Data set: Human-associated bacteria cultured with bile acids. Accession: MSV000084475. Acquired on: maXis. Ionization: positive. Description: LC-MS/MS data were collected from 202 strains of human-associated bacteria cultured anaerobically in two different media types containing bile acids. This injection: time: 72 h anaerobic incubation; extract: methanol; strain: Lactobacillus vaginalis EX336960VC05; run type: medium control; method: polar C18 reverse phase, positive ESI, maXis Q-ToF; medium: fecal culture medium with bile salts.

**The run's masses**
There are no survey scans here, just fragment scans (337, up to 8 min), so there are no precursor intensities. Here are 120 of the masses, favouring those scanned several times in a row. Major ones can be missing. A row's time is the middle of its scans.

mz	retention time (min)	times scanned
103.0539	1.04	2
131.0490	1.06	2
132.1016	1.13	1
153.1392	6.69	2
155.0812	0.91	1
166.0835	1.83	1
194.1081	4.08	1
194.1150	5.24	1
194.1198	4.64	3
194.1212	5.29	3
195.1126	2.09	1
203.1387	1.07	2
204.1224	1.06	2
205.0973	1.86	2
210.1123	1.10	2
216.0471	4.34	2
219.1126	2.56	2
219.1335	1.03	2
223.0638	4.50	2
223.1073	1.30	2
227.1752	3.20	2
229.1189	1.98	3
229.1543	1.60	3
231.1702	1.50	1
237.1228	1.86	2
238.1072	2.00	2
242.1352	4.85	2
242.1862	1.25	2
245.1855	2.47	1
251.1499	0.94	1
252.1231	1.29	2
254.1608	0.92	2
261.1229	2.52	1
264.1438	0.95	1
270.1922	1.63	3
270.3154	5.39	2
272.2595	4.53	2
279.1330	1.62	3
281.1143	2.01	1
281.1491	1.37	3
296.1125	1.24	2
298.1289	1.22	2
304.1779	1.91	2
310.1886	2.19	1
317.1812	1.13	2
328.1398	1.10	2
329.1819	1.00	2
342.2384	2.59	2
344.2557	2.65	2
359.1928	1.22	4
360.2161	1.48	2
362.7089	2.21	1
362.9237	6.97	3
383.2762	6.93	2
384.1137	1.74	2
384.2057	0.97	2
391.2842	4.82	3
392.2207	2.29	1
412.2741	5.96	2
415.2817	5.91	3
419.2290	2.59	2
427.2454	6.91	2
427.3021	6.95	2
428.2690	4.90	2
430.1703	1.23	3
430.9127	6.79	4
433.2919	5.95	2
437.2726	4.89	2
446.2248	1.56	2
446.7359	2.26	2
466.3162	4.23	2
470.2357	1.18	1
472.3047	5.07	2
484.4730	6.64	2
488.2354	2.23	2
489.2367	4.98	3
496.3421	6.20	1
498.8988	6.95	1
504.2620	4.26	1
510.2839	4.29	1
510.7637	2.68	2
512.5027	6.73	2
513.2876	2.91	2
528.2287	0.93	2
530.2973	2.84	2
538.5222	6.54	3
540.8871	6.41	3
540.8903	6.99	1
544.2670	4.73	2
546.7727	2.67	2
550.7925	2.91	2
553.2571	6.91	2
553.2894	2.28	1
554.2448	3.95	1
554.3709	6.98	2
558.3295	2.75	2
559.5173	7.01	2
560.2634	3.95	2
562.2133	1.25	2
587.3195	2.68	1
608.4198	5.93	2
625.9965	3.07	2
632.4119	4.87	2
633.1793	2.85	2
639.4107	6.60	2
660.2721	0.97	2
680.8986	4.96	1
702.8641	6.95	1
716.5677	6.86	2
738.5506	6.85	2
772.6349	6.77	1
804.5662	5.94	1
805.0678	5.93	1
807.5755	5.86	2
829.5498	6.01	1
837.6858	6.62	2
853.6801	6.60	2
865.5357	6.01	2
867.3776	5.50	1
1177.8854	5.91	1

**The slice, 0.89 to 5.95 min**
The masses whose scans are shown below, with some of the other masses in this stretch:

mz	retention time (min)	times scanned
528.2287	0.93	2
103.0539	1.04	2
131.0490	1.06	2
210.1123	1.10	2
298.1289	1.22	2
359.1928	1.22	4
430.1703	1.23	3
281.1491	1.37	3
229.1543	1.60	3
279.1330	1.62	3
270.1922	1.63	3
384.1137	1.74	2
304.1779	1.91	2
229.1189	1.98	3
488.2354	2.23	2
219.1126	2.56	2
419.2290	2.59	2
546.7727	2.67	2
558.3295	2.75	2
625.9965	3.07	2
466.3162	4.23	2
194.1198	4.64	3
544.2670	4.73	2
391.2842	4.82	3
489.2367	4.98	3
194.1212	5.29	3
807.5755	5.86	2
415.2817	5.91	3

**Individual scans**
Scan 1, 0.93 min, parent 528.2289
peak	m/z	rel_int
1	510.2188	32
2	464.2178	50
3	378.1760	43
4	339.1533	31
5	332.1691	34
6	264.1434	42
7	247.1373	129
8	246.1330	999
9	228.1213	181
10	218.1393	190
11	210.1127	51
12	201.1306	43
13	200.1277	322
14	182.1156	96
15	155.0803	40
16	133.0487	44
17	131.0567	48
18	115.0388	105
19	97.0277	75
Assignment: Ion formula C21H38NO14+; adduct and structure open. (p = 0.97).
Peaks:
m/z 378.1760 C16H28NO9+
m/z 264.1434 C11H22NO6+
m/z 246.1330 C11H20NO5+
m/z 218.1393 C10H20NO4+
m/z 210.1127 C11H16NO3+
m/z 200.1277 C10H18NO3+
m/z 133.0487 C5H9O4+
m/z 115.0388 C5H7O3+
m/z 97.0277 C5H5O2+

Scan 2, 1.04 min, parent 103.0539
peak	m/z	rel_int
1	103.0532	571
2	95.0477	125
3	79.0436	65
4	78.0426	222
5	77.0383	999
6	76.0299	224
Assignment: Ion formula C8H7+; adduct and structure open. (p = 0.99).
Peaks:
m/z 103.0532 precursor
m/z 77.0383 C6H5+ (C2H2 lost)
m/z 76.0299 C6H4+•

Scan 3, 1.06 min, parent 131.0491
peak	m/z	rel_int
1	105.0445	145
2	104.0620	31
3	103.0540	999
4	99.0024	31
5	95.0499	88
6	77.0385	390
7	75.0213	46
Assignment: Ion formula C9H7O+; adduct and structure open. (p = 1.00).
Peaks:
m/z 103.0540 C8H7+ (CO lost)
m/z 77.0385 C6H5+ (C3H2O lost)

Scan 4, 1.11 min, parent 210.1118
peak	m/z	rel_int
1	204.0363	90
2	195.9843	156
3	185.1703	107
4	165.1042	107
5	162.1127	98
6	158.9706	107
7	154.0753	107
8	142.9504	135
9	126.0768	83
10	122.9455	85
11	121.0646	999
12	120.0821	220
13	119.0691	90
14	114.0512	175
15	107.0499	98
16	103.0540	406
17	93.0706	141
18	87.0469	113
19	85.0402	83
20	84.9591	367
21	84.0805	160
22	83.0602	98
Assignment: Ion formula C11H16NO3+; adduct and structure open. (p = 0.96).
Peaks:
m/z 121.0646 C8H9O+ (C3H7NO2 lost)
m/z 107.0499 C7H7O+
m/z 103.0540 C8H7+
m/z 93.0706 C7H9+
m/z 84.0805 C5H10N+

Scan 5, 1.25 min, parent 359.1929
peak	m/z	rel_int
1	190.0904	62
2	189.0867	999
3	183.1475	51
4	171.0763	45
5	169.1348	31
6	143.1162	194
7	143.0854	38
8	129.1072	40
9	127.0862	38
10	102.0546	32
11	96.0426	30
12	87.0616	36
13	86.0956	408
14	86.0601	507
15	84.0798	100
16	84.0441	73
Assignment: Ion C15H27N4O6+, likely [M+H]+ of C15H26N4O6; structure open. (p = 0.95). Class: Carboxylic acids and derivatives.
Possible structures for C15H26N4O6 [M+H]+ (probability):
CC(C)CC(NC(=O)CN)C(=O)N1CC(O)CC1C(=O)NCC(=O)O (in silico): 10%
CCC(C)C(NC(=O)CN)C(=O)N1CC(O)CC1C(=O)NCC(=O)O (in silico): 4%
other: 86%
Peaks:
m/z 189.0867 C7H13N2O4+
m/z 171.0763 C7H11N2O3+
m/z 86.0956 C5H12N+
m/z 86.0601 C4H8NO+
m/z 84.0798 C5H10N+
m/z 84.0441 C4H6NO+

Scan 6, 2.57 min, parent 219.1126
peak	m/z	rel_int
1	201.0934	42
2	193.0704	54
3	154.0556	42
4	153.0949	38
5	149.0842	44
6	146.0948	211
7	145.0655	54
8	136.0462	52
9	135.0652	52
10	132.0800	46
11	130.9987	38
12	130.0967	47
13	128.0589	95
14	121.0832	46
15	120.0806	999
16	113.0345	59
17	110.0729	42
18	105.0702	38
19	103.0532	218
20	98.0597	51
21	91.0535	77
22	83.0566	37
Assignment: Ion C12H15N2O2+, likely [M+H]+ of C12H14N2O2; structure open. (p = 0.94).
Possible structures for C12H14N2O2 [M+H]+ (probability):
Cyclo(L-Phe-Ala), CC1NC(=O)C(Cc2ccccc2)NC1=O: 45%
other: 55%
Peaks:
m/z 145.0655 C10H9O+ (C2H6N2O lost)
m/z 132.0800 C9H10N+ (C3H5NO2 lost)
m/z 120.0806 C8H10N+ (C4H5NO2 lost)
m/z 113.0345 C4H5N2O2+
m/z 103.0532 C8H7+
m/z 98.0597 C5H8NO+
m/z 91.0535 C7H7+

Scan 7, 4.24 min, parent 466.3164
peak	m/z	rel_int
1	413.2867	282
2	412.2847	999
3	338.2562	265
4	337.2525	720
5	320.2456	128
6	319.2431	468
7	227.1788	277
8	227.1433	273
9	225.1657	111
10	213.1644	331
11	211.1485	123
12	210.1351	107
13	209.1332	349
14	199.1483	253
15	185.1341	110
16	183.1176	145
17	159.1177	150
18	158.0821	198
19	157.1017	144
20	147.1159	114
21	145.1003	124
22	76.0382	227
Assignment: glycocholic acid, C26H43NO6, [M+H]+, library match (level 2). SMILES CC(CCC(O)=NCC(=O)O)C1CCC2C3C(O)CC4CC(O)CCC4(C)C3CC(O)C12C.
Peaks:
m/z 412.2847 C26H38NO3+ (3 H2O lost)
m/z 337.2525 C24H33O+
m/z 319.2431 C24H31+
m/z 227.1788 C17H23+
m/z 227.1433 C16H19O+
m/z 213.1644 C16H21+
m/z 211.1485 C16H19+
m/z 209.1332 C16H17+
m/z 199.1483 C15H19+
m/z 183.1176 C14H15+
m/z 159.1177 C12H15+
m/z 158.0821 C7H12NO3+ from *C(C)CCC(O)=NCC(=O)O
m/z 157.1017 C12H13+
m/z 147.1159 C11H15+
m/z 145.1003 C11H13+

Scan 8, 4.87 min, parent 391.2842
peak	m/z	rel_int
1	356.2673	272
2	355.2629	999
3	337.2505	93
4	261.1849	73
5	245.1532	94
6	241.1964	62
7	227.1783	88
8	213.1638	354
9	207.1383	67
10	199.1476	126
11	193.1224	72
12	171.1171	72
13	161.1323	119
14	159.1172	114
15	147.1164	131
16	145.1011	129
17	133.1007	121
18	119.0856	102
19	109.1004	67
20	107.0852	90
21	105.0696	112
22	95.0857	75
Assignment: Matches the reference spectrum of cholic acid. Formula C24H40O5, ion [M+H-H2O]+, structure CC(CCC(=O)O)C1CCC2C3C(O)CC4CC(O)CCC4(C)C3CC(O)C12C.
Peaks:
m/z 355.2629 C24H35O2+ (2 H2O lost)
m/z 261.1849 C17H25O2+
m/z 245.1532 C16H21O2+
m/z 241.1964 C18H25+
m/z 227.1783 C17H23+
m/z 213.1638 C16H21+
m/z 207.1383 C13H19O2+
m/z 199.1476 C15H19+
m/z 193.1224 C12H17O2+
m/z 171.1171 C13H15+
m/z 161.1323 C12H17+
m/z 159.1172 C12H15+
m/z 147.1164 C11H15+
m/z 145.1011 C11H13+
m/z 133.1007 C10H13+
m/z 119.0856 C9H11+
m/z 109.1004 C8H13+
m/z 107.0852 C8H11+
m/z 105.0696 C8H9+
m/z 95.0857 C7H11+

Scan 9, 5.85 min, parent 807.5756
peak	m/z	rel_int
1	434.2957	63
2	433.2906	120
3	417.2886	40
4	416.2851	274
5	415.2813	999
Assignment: Ion formula C48H80NaO8+; adduct and structure open. (p = 0.97).
Peaks:
m/z 415.2813 C24H40NaO4+

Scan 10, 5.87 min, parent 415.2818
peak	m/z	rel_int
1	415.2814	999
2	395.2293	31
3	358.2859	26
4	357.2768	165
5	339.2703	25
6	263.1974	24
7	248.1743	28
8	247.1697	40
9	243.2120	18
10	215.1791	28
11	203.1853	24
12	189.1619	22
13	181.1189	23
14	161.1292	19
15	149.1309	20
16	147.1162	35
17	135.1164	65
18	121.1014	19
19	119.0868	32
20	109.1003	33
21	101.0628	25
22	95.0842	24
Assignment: Ion formula C24H40NaO4+; adduct and structure open. (p = 1.00).
Peaks:
m/z 415.2814 precursor
m/z 263.1974 C15H28NaO2+
m/z 247.1697 C16H23O2+
m/z 243.2120 C18H27+
m/z 215.1791 C16H23+
m/z 181.1189 C9H18NaO2+
m/z 147.1162 C11H15+
m/z 135.1164 C10H15+
m/z 121.1014 C9H13+
m/z 109.1003 C8H13+

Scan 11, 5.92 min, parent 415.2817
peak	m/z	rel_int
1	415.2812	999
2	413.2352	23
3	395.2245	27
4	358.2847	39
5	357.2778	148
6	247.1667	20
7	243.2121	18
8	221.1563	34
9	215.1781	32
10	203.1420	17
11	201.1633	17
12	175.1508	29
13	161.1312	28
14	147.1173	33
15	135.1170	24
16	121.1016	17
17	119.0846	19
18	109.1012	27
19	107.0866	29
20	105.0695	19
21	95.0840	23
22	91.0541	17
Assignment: Ion formula C24H40NaO4+; adduct and structure open. (p = 1.00).
Peaks:
m/z 415.2812 precursor
m/z 247.1667 C14H24NaO2+
m/z 243.2121 C18H27+
m/z 203.1420 C14H19O+
m/z 201.1633 C15H21+
m/z 147.1173 C11H15+
m/z 135.1170 C10H15+
m/z 121.1016 C9H13+
m/z 119.0846 C9H11+
m/z 109.1012 C8H13+
m/z 105.0695 C8H9+
m/z 91.0541 C7H7+

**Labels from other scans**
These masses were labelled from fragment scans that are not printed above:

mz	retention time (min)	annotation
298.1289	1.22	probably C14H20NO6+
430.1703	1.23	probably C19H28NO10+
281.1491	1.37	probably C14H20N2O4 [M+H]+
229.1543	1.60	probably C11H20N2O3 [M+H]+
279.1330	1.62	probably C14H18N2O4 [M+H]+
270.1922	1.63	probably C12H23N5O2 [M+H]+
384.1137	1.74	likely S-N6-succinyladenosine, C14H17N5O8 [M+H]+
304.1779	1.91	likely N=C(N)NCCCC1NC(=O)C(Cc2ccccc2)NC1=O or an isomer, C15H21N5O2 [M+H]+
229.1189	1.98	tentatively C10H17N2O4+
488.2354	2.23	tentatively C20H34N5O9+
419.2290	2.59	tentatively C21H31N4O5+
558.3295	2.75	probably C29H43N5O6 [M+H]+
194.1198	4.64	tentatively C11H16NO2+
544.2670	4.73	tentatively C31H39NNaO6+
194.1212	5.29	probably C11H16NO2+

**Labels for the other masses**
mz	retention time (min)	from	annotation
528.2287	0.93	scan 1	C21H38NO14+
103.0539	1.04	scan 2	C8H7+
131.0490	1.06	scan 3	C9H7O+
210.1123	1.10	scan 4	C11H16NO3+
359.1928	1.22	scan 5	probably C15H26N4O6 [M+H]+
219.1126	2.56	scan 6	probably C12H14N2O2 [M+H]+
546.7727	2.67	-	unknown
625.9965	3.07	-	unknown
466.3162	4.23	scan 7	putatively glycocholic acid, C26H43NO6 [M+H]+
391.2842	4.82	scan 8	putatively cholic acid, C24H40O5 [M+H-H2O]+
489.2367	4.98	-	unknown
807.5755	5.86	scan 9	C48H80NaO8+
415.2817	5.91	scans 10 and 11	C24H40NaO4+